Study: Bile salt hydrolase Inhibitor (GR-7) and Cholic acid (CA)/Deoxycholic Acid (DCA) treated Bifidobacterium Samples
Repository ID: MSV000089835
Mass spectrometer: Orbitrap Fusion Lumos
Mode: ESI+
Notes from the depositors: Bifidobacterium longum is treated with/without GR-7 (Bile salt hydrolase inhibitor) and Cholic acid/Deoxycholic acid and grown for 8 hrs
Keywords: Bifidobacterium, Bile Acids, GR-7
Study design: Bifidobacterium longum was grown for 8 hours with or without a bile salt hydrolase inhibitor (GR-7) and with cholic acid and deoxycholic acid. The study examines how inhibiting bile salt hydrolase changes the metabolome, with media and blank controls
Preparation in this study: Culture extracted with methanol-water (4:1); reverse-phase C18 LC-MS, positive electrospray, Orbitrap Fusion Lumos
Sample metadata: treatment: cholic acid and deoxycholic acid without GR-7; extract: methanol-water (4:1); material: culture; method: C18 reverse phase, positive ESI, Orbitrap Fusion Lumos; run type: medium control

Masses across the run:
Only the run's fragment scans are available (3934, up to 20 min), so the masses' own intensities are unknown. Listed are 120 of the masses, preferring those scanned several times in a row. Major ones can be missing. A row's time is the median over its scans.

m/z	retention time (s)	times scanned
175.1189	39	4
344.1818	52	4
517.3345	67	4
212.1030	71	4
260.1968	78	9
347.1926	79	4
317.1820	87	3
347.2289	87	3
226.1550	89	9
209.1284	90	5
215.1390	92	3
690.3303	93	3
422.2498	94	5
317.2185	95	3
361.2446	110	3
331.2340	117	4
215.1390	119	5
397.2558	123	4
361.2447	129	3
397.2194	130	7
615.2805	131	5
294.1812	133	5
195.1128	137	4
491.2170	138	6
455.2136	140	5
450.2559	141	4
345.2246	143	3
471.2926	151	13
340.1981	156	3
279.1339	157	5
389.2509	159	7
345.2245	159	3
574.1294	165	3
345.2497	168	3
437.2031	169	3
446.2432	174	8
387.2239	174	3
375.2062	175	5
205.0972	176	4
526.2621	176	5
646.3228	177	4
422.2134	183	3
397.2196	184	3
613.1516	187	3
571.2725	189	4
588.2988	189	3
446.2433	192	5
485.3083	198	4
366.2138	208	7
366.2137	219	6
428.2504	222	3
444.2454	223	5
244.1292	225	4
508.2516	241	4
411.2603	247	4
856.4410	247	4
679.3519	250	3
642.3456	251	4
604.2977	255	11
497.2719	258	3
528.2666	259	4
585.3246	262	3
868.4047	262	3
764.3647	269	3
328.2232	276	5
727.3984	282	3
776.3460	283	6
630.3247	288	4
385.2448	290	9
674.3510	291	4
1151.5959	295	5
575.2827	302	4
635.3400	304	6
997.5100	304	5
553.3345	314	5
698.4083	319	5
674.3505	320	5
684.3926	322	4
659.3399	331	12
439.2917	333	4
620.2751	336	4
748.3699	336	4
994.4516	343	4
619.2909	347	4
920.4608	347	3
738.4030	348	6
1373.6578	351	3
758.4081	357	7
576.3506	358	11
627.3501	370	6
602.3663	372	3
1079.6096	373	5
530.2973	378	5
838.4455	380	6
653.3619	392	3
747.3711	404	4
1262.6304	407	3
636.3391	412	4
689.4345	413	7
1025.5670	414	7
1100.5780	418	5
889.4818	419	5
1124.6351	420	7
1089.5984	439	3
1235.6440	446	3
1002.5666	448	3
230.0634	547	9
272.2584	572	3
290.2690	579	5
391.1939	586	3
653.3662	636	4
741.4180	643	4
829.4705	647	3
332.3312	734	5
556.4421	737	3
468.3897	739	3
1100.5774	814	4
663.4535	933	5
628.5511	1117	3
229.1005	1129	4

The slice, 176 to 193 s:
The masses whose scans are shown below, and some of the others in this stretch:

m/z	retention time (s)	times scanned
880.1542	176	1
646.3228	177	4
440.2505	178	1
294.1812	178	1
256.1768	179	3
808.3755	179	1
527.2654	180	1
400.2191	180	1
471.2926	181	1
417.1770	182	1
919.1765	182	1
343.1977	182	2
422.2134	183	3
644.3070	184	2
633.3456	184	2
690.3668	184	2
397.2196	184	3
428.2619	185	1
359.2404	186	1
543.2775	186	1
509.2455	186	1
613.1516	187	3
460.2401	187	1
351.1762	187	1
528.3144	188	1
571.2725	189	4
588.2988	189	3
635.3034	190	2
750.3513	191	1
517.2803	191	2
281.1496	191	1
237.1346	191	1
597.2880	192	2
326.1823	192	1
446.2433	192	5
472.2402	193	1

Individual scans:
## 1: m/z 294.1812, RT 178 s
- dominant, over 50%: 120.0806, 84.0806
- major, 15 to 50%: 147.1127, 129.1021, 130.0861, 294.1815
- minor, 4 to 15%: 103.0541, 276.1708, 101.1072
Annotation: [M+H]+ of C15H23N3O3; probably phenylalanyllysine, NCCCCC(NC(=O)C(N)Cc1ccccc1)C(=O)O or a near isomer. Class: Carboxylic acids and derivatives.
Peaks: 294.1815: C15H24N3O3+ precursor; 276.1708: C15H22N3O2+ (H2O lost); 147.1127: C6H15N2O2+ (C9H9NO lost); 130.0861: C6H12NO2+ (C9H12N2O lost); 129.1021: C6H13N2O+ (C9H11NO2 lost); 120.0806: C8H10N+ (C7H14N2O3 lost); 103.0541: C8H7+ (C7H17N3O3 lost); 101.1072: C5H13N2+ (C10H11NO3 lost); 84.0806: C5H10N+

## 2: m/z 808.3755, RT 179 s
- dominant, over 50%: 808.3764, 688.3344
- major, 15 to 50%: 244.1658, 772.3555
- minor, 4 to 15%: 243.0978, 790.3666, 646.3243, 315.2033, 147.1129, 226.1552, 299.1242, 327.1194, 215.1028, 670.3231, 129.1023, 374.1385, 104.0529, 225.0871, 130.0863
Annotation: Neutral losses: 2 H2O to 772.3555. Low-mass fragments fit 147.1129 C6H15N2O2+, 129.1023 C6H13N2O+. No formula scored well. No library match.

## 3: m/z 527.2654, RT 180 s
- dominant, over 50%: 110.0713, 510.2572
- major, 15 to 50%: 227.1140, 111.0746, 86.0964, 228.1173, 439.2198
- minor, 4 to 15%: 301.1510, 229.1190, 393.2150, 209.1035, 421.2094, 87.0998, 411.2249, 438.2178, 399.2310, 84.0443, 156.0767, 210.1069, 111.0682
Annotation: Tentatively CC(C)CC(NC(=O)CNC(=O)C(N)CCC(=O)O)C(=O)NC(Cc1cnc[nH]1)C(=O)NC(C)C(=O)O or a related isomer (C22H35N7O8, [M+H]+). Class: Polypeptides. What was isolated is the M+1 isotope of that ion.

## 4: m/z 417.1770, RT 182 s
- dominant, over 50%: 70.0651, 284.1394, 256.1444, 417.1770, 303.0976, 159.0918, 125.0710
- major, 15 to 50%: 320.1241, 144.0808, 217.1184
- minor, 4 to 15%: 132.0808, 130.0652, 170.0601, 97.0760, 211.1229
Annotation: [M+H]+ of C20H24N4O6; probably O=C(O)CC(NC(=O)C(Cc1c[nH]c2ccccc12)NC(=O)C1CCCN1)C(=O)O or a near isomer. Class: Peptidomimetics.
Peaks: 417.1770: C20H25N4O6+ precursor; 320.1241: C15H18N3O5+ (C5H7NO lost); 303.0976: C15H15N2O5+ (C5H10N2O lost); 284.1394: C16H18N3O2+ (C4H7NO4 lost); 256.1444: C15H18N3O+ (C5H7NO5 lost); 217.1184: C9H17N2O4+; 211.1229: C14H15N2+; 170.0601: C11H8NO+; 159.0918: C10H11N2+; 144.0808: C10H10N+; 132.0808: C9H10N+; 130.0652: C9H8N+; 125.0710: C6H9N2O+; 97.0760: C5H9N2+; 70.0651: C4H8N+

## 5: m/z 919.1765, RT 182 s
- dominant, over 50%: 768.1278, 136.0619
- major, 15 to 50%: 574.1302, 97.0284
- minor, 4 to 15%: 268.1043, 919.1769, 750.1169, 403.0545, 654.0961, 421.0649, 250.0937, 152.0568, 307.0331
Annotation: Tentatively Nc1nc2c(ncn2C2OC(COP(=O)(O)OC3C(COP(=O)(O)OC4C(CO)OC(n5cnc6c(N)ncnc65)C4O)OC(n4ccc(=O)[nH]c4=O)C3O)C(O)C2O)c(=O)[nH]1 or a related isomer (C29H36N12O19P2, [M+H]+). Class: Pyrimidine nucleotides.
Peaks: 919.1769: C29H37N12O19P2+ precursor; 152.0568: C5H6N5O+; 136.0619: C5H6N5+; 97.0284: C5H5O2+
Structure candidates for C29H36N12O19P2 [M+H]+, most likely first: Nc1nc2c(ncn2C2OC(COP(=O)(O)OC3C(COP(=O)(O)OC4C(CO)OC(n5cnc6c(N)ncnc65)C4O)OC(n4ccc(=O)[nH]c4=O)C3O)C(O)C2O)c(=O)[nH]1 (0.18); something else (0.82)

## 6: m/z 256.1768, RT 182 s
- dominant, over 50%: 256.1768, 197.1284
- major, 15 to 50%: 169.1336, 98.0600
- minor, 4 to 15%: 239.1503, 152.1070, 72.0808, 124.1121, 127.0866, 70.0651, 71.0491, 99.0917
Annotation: Ion formula C11H22N5O2+; adduct and structure open. Class: Carboxylic acids and derivatives. Possibly formed in the source.
Peaks: 256.1768: C11H22N5O2+ precursor; 239.1503: C11H19N4O2+ (NH3 lost); 197.1284: C10H17N2O2+ (CH5N3 lost); 169.1336: C9H17N2O+ (C2H5N3O lost); 152.1070: C9H14NO+ (C2H8N4O lost); 127.0866: C6H11N2O+ (C5H11N3O lost); 124.1121: C8H14N+ (C3H8N4O2 lost); 99.0917: C5H11N2+ (C6H11N3O2 lost); 98.0600: C5H8NO+ (C6H14N4O lost); 72.0808: C4H10N+ (C7H12N4O2 lost); 71.0491: C4H7O+ (C7H15N5O lost); 70.0651: C4H8N+ (C7H14N4O2 lost)

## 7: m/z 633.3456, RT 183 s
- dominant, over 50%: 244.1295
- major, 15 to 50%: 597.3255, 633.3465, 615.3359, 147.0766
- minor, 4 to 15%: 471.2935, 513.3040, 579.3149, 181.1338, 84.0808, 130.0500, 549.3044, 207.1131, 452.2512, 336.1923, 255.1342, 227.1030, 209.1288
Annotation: Neutral losses: H2O to 615.3359, C6H10O5 to 471.2935. Low-mass fragments fit 147.0766 C5H11N2O3+, 130.0500 C5H8NO3+, 84.0808 C5H10N+. Candidate ion formulas, none certain: C27H49N6O11+, score 0.27. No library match.

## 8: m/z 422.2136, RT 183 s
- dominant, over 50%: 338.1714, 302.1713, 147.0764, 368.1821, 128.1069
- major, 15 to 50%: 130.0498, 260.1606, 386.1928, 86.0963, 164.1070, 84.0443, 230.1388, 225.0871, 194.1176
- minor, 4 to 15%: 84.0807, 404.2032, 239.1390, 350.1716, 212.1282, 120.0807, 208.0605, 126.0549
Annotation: Ion C17H32N3O9+, likely [M+H]+ of C17H31N3O9; structure open. Class: Carboxylic acids and derivatives.
Peaks: 404.2032: C17H30N3O8+ (H2O lost); 386.1928: C17H28N3O7+ (2 H2O lost); 368.1821: C17H26N3O6+ (3 H2O lost); 350.1716: C17H24N3O5+; 338.1714: C16H24N3O5+; 302.1713: C13H24N3O5+ (C4H8O4 lost); 260.1606: C11H22N3O4+ (C6H10O5 lost); 239.1390: C12H19N2O3+ (C5H13NO6 lost); 230.1388: C11H20NO4+ (C6H12N2O5 lost); 225.0871: C10H13N2O4+; 212.1282: C11H18NO3+; 208.0605: C10H10NO4+; 194.1176: C11H16NO2+; 164.1070: C10H14NO+; 147.0764: C5H11N2O3+; 130.0498: C5H8NO3+; 128.1069: C7H14NO+; 126.0549: C6H8NO2+; 120.0807: C8H10N+; 86.0963: C5H12N+; 84.0807: C5H10N+; 84.0443: C4H6NO+

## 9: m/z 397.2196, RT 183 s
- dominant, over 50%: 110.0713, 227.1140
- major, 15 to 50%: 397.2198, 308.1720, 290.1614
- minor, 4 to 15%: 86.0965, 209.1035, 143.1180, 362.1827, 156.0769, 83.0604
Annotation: Ion C17H29N6O5+, likely [M+H]+ of C17H28N6O5; structure open. Class: Polypeptides.
Peaks: 397.2198: C17H29N6O5+ precursor; 362.1827: C17H24N5O4+ (H2O + NH3 lost); 308.1720: C14H22N5O3+ (C3H7NO2 lost); 290.1614: C14H20N5O2+ (C3H9NO3 lost); 227.1140: C9H15N4O3+ (C8H14N2O2 lost); 209.1035: C9H13N4O2+ (C8H16N2O3 lost); 156.0769: C6H10N3O2+; 143.1180: C7H15N2O+; 110.0713: C5H8N3+; 86.0965: C5H12N+; 83.0604: C4H7N2+
Structure candidates for C17H28N6O5 [M+H]+, most likely first: CC(C)CC(NC(=O)CN)C(=O)NC(Cc1cnc[nH]1)C(=O)NC(C)C(=O)O (in silico) (0.12); CCC(C)C(NC(=O)CN)C(=O)NC(Cc1cnc[nH]1)C(=O)NC(C)C(=O)O (in silico) (0.10); something else (0.78)

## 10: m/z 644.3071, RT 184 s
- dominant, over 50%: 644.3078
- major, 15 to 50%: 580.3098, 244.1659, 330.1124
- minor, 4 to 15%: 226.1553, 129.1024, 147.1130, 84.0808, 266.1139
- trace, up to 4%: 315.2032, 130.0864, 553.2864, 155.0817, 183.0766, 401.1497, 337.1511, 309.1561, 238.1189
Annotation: Tentative composition C27H46N7O9S+.
Peaks: 644.3078: C27H46N7O9S+ precursor; 580.3098: C26H42N7O8+ (CH4OS lost); 553.2864: C26H41N4O9+ (CH5N3S lost); 401.1497: C16H25N4O6S+; 337.1511: C15H21N4O5+; 315.2032: C14H27N4O4+; 309.1561: C14H21N4O4+; 244.1659: C11H22N3O3+; 238.1189: C11H16N3O3+; 226.1553: C11H20N3O2+; 183.0766: C8H11N2O3+; 155.0817: C7H11N2O2+; 147.1130: C6H15N2O2+; 130.0864: C6H12NO2+; 129.1024: C6H13N2O+; 84.0808: C5H10N+

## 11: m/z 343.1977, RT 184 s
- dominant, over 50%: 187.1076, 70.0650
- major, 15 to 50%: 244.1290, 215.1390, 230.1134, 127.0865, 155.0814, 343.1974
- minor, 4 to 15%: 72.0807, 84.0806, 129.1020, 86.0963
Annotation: Ion C15H27N4O5+, likely [M+H]+ of C15H26N4O5; structure open. Class: Polypeptides.
Peaks: 343.1974: C15H27N4O5+ precursor; 244.1290: C10H18N3O4+ (C5H9NO lost); 230.1134: C9H16N3O4+ (C6H11NO lost); 215.1390: C10H19N2O3+ (C5H8N2O2 lost); 187.1076: C8H15N2O3+ (C7H12N2O2 lost); 155.0814: C7H11N2O2+ (C8H16N2O3 lost); 129.1020: C6H13N2O+; 127.0865: C6H11N2O+; 86.0963: C5H12N+; 84.0806: C5H10N+; 72.0807: C4H10N+; 70.0650: C4H8N+
Structure candidates for C15H26N4O5 [M+H]+, most likely first: CC(NC(=O)C1CCCN1C(=O)CNC(=O)C(N)C(C)C)C(=O)O (in silico) (0.23); something else (0.77)

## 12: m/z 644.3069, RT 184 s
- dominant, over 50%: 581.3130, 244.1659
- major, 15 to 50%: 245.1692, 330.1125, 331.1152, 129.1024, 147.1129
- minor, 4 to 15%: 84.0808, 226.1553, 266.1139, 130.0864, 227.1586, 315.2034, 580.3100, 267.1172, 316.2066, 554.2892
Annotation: Ion C27H46N7O9S+, likely [M+H]+ of C27H45N7O9S; structure open.
Peaks: 580.3100: C26H42N7O8+ (CH4OS lost); 315.2034: C14H27N4O4+; 244.1659: C11H22N3O3+; 226.1553: C11H20N3O2+; 147.1129: C6H15N2O2+; 130.0864: C6H12NO2+; 129.1024: C6H13N2O+; 84.0808: C5H10N+
Structure candidates for C27H45N7O9S [M+H]+, most likely first: CC(NC(=O)C1CCC(=O)N1)C(=O)NC(CCS(C)=O)C(=O)NC(C)C(=O)N1CCCC1C(=O)NC(CCCCN)C(=O)O (in silico) (0.12); something else (0.88)

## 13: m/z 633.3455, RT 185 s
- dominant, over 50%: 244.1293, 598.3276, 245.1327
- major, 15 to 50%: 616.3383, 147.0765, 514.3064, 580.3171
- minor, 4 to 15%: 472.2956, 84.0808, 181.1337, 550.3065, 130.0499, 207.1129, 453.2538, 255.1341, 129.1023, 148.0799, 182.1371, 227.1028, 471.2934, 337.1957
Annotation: Low-mass fragments fit 147.0765 C5H11N2O3+, 130.0499 C5H8NO3+, 84.0808 C5H10N+. No formula scored well. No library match.

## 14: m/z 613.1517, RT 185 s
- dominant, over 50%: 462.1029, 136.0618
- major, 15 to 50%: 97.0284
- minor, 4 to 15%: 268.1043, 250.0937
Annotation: Ion C20H26N10O11P+, likely [M+H]+ of C20H25N10O11P; structure open. Class: Purine nucleotides.
Peaks: 250.0937: C10H12N5O3+; 136.0618: C5H6N5+; 97.0284: C5H5O2+
Structure candidates for C20H25N10O11P [M+H]+, most likely first: Nc1nc2c(ncn2C2OC(CO)C(OP(=O)(O)OCC3OC(n4cnc5c(N)ncnc54)C(O)C3O)C2O)c(=O)[nH]1 (0.14); Nc1nc2c(ncn2C2OC(CO)C(O)C2OP(=O)(O)OCC2OC(n3cnc4c(N)ncnc43)C(O)C2O)c(=O)[nH]1 (0.10); Nc1nc2c(ncn2C2OC(COP(=O)(O)OC3C(CO)OC(n4cnc5c(N)ncnc54)C3O)C(O)C2O)c(=O)[nH]1 (0.08); something else (0.68)

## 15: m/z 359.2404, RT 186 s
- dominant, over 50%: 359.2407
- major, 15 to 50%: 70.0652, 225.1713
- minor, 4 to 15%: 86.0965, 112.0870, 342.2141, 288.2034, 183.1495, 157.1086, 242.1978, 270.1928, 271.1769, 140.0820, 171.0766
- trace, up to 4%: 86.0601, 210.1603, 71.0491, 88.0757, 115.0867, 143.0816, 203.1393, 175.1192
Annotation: Ion C15H31N6O4+, likely [M+H]+ of C15H30N6O4; structure open. Class: Polypeptides.
Peaks: 359.2407: C15H31N6O4+ precursor; 342.2141: C15H28N5O4+ (NH3 lost); 288.2034: C12H26N5O3+ (C3H5NO lost); 271.1769: C12H23N4O3+ (C3H8N2O lost); 270.1928: C12H24N5O2+ (C3H7NO2 lost); 242.1978: C11H24N5O+ (C4H7NO3 lost); 225.1713: C11H21N4O+ (C4H10N2O3 lost); 210.1603: C11H20N3O+ (C4H11N3O3 lost); 203.1393: C9H19N2O3+ (C6H12N4O lost); 183.1495: C10H19N2O+ (C5H12N4O3 lost); 175.1192: C6H15N4O2+ (C9H16N2O2 lost); 171.0766: C7H11N2O3+ (C8H20N4O lost); 157.1086: C6H13N4O+; 143.0816: C6H11N2O2+; 140.0820: C6H10N3O+; 115.0867: C5H11N2O+; 112.0870: C5H10N3+; 88.0757: C4H10NO+; 86.0965: C5H12N+; 86.0601: C4H8NO+; 71.0491: C4H7O+; 70.0652: C4H8N+
Structure candidates for C15H30N6O4 [M+H]+, most likely first: Arg-Leu-Ala, CC(C)CC(NC(=O)C(N)CCCN=C(N)N)C(=O)NC(C)C(=O)O (0.16); Arg-Ile-Ala, CCC(C)C(NC(=O)C(N)CCCN=C(N)N)C(=O)NC(C)C(=O)O (0.09); something else (0.75)

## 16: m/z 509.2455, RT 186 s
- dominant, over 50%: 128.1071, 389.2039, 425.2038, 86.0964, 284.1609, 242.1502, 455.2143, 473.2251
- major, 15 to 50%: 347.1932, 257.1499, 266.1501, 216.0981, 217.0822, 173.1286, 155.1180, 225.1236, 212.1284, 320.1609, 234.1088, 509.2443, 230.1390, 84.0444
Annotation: Neutral losses: 2 H2O to 473.2251, 3 H2O to 455.2143, C6H10O5 to 347.1932. Low-mass fragments fit 173.1286 C8H17N2O2+, 155.1180 C8H15N2O+, 128.1071 C7H14NO+, 86.0964 C5H12N+, 84.0444 C4H6NO+. Candidate ion formulas, none certain: C20H37N4O11+, score 0.47. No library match.

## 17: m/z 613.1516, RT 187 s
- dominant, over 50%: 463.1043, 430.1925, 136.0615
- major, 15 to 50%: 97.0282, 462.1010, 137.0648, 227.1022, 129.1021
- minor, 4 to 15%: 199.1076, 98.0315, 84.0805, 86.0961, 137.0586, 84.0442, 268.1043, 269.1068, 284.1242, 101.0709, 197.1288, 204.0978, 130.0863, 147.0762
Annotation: Ion C20H26N10O11P+, likely [M+H]+ of C20H25N10O11P; structure open. Class: Purine nucleotides. This scan alone may not settle the call.
Peaks: 284.1242: C12H18N3O5+; 204.0978: C7H14N3O4+; 197.1288: C10H17N2O2+; 147.0762: C5H11N2O3+; 136.0615: C5H6N5+; 130.0863: C6H12NO2+; 129.1021: C6H13N2O+; 101.0709: C4H9N2O+; 97.0282: C5H5O2+; 86.0961: C5H12N+; 84.0805: C5H10N+; 84.0442: C4H6NO+
Structure candidates for C20H25N10O11P [M+H]+, most likely first: Nc1nc2c(ncn2C2OC(CO)C(OP(=O)(O)OCC3OC(n4cnc5c(N)ncnc54)C(O)C3O)C2O)c(=O)[nH]1 (0.12); Nc1nc2c(ncn2C2OC(CO)C(O)C2OP(=O)(O)OCC2OC(n3cnc4c(N)ncnc43)C(O)C2O)c(=O)[nH]1 (0.09); Nc1nc2c(ncn2C2OC(COP(=O)(O)OC3C(CO)OC(n4cnc5c(N)ncnc54)C3O)C(O)C2O)c(=O)[nH]1 (0.07); something else (0.72)

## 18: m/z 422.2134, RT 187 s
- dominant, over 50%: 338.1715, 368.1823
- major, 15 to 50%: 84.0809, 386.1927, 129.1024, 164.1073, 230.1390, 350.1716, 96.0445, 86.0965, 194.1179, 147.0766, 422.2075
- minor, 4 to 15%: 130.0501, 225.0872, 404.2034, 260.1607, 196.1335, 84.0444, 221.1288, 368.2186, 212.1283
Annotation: Ion C17H32N3O9+, likely [M+H]+ of C17H31N3O9; structure open. Class: Carboxylic acids and derivatives.
Peaks: 404.2034: C17H30N3O8+ (H2O lost); 386.1927: C17H28N3O7+ (2 H2O lost); 368.1823: C17H26N3O6+ (3 H2O lost); 350.1716: C17H24N3O5+; 338.1715: C16H24N3O5+; 260.1607: C11H22N3O4+ (C6H10O5 lost); 230.1390: C11H20NO4+ (C6H12N2O5 lost); 225.0872: C10H13N2O4+; 221.1288: C12H17N2O2+; 212.1283: C11H18NO3+; 196.1335: C11H18NO2+; 194.1179: C11H16NO2+; 164.1073: C10H14NO+; 147.0766: C5H11N2O3+; 130.0501: C5H8NO3+; 129.1024: C6H13N2O+; 96.0445: C5H6NO+; 86.0965: C5H12N+; 84.0809: C5H10N+; 84.0444: C4H6NO+

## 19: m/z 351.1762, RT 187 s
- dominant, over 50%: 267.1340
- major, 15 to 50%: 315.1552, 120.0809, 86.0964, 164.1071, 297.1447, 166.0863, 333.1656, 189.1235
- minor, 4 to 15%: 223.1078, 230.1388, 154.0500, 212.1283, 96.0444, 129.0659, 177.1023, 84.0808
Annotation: Ion C14H27N2O8+, likely [M+H]+ of C14H26N2O8; structure open. Class: Carboxylic acids and derivatives.
Peaks: 333.1656: C14H25N2O7+ (H2O lost); 315.1552: C14H23N2O6+ (2 H2O lost); 297.1447: C14H21N2O5+ (3 H2O lost); 267.1340: C13H19N2O4+; 230.1388: C11H20NO4+ (C3H7NO4 lost); 223.1078: C11H15N2O3+; 212.1283: C11H18NO3+ (C3H9NO5 lost); 189.1235: C8H17N2O3+ (C6H10O5 lost); 177.1023: C10H13N2O+; 166.0863: C9H12NO2+; 164.1071: C10H14NO+; 154.0500: C7H8NO3+; 129.0659: C5H9N2O2+; 120.0809: C8H10N+; 96.0444: C5H6NO+; 86.0964: C5H12N+; 84.0808: C5H10N+
Structure candidates for C14H26N2O8 [M+H]+, most likely first: CC(C)CC(NCC(=O)C(O)C(O)C(O)CO)C(=O)NCC(=O)O (in silico) (0.10); CC(C)CC(NC(C=O)C(O)C(O)C(O)CO)C(=O)NCC(=O)O (in silico) (0.03); something else (0.87)

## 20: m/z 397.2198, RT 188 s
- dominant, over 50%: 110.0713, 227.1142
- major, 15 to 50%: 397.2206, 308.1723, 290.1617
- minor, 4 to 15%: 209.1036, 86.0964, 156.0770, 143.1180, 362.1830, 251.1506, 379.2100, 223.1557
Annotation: Ion C17H29N6O5+, likely [M+H]+ of C17H28N6O5; structure open. Class: Polypeptides.
Peaks: 397.2206: C17H29N6O5+ precursor; 362.1830: C17H24N5O4+ (H2O + NH3 lost); 308.1723: C14H22N5O3+ (C3H7NO2 lost); 290.1617: C14H20N5O2+ (C3H9NO3 lost); 251.1506: C12H19N4O2+ (C5H10N2O3 lost); 227.1142: C9H15N4O3+ (C8H14N2O2 lost); 223.1557: C11H19N4O+ (C6H10N2O4 lost); 209.1036: C9H13N4O2+ (C8H16N2O3 lost); 156.0770: C6H10N3O2+; 143.1180: C7H15N2O+; 110.0713: C5H8N3+; 86.0964: C5H12N+
Structure candidates for C17H28N6O5 [M+H]+, most likely first: CC(C)CC(NC(=O)CN)C(=O)NC(Cc1cnc[nH]1)C(=O)NC(C)C(=O)O (in silico) (0.12); CCC(C)C(NC(=O)CN)C(=O)NC(Cc1cnc[nH]1)C(=O)NC(C)C(=O)O (in silico) (0.10); something else (0.78)

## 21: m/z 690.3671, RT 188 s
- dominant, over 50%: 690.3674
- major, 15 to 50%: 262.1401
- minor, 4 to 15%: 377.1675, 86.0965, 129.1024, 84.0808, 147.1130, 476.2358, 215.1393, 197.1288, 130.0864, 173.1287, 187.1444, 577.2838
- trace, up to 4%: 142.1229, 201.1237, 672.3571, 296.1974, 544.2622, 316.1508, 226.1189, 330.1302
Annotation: Ion C29H52N7O12+, likely [M+H]+ of C29H51N7O12; structure open.
Peaks: 690.3674: C29H52N7O12+ precursor; 672.3571: C29H50N7O11+ (H2O lost); 476.2358: C19H34N5O9+; 296.1974: C15H26N3O3+; 226.1189: C10H16N3O3+; 215.1393: C10H19N2O3+; 201.1237: C9H17N2O3+; 197.1288: C10H17N2O2+; 187.1444: C9H19N2O2+; 173.1287: C8H17N2O2+; 147.1130: C6H15N2O2+; 142.1229: C8H16NO+; 130.0864: C6H12NO2+; 129.1024: C6H13N2O+; 86.0965: C5H12N+; 84.0808: C5H10N+

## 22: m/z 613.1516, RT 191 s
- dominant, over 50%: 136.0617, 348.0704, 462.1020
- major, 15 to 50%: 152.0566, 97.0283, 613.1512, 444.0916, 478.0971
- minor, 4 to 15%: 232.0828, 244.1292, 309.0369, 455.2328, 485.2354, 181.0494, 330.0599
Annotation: Ion C20H26N10O11P+, likely [M+H]+ of C20H25N10O11P; structure open. Class: Purine nucleotides.
Peaks: 613.1512: C20H26N10O11P+ precursor; 244.1292: C10H18N3O4+; 232.0828: C10H10N5O2+; 152.0566: C5H6N5O+; 136.0617: C5H6N5+; 97.0283: C5H5O2+
Structure candidates for C20H25N10O11P [M+H]+, most likely first: Nc1nc2c(ncn2C2OC(CO)C(OP(=O)(O)OCC3OC(n4cnc5c(N)ncnc54)C(O)C3O)C2O)c(=O)[nH]1 (0.14); Nc1nc2c(ncn2C2OC(CO)C(O)C2OP(=O)(O)OCC2OC(n3cnc4c(N)ncnc43)C(O)C2O)c(=O)[nH]1 (0.10); Nc1nc2c(ncn2C2OC(COP(=O)(O)OC3C(CO)OC(n4cnc5c(N)ncnc54)C3O)C(O)C2O)c(=O)[nH]1 (0.08); something else (0.68)

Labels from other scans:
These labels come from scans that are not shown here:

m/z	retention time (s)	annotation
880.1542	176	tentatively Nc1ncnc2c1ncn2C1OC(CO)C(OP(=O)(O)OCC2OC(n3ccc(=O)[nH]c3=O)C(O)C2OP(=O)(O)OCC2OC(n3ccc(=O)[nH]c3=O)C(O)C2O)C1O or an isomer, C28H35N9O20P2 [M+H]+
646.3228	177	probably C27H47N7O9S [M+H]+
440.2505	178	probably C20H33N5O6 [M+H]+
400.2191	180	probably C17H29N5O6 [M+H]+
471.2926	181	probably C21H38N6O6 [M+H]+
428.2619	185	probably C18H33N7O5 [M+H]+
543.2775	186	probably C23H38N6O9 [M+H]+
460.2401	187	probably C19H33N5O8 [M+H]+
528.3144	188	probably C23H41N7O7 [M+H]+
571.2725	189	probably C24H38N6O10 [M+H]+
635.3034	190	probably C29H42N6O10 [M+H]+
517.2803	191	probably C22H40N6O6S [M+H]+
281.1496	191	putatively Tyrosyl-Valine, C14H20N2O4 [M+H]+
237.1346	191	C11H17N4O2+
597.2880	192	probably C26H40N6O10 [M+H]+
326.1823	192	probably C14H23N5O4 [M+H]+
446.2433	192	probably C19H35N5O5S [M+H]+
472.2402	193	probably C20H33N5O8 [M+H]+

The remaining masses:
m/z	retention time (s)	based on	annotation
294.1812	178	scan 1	likely phenylalanyllysine or an isomer, C15H23N3O3 [M+H]+
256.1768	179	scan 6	C11H22N5O2+
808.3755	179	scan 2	unknown
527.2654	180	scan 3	perhaps an isotope peak of C22H36N7O8+
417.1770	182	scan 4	likely O=C(O)CC(NC(=O)C(Cc1c[nH]c2ccccc12)NC(=O)C1CCCN1)C(=O)O or an isomer, C20H24N4O6 [M+H]+
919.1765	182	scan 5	tentatively Nc1nc2c(ncn2C2OC(COP(=O)(O)OC3C(COP(=O)(O)OC4C(CO)OC(n5cnc6c(N)ncnc65)C4O)OC(n4ccc(=O)[nH]c4=O)C3O)C(O)C2O)c(=O)[nH]1 or an isomer, C29H36N12O19P2 [M+H]+
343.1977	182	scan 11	probably C15H26N4O5 [M+H]+
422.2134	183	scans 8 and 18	probably C17H31N3O9 [M+H]+
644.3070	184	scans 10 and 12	probably C27H45N7O9S [M+H]+
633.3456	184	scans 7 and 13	unknown
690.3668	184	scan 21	probably C29H51N7O12 [M+H]+
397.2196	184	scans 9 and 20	probably C17H28N6O5 [M+H]+
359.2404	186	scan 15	probably C15H30N6O4 [M+H]+
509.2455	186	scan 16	unknown
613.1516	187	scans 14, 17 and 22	probably C20H25N10O11P [M+H]+
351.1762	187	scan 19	probably C14H26N2O8 [M+H]+
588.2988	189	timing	probably [M+NH4]+ of the molecule that gives 571.2725 (C24H38N6O10)
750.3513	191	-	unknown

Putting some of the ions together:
- At 189 s, 2 masses probably come from one molecule, C24H38N6O10: 571.2725 [M+H]+ and 588.2988 [M+NH4]+.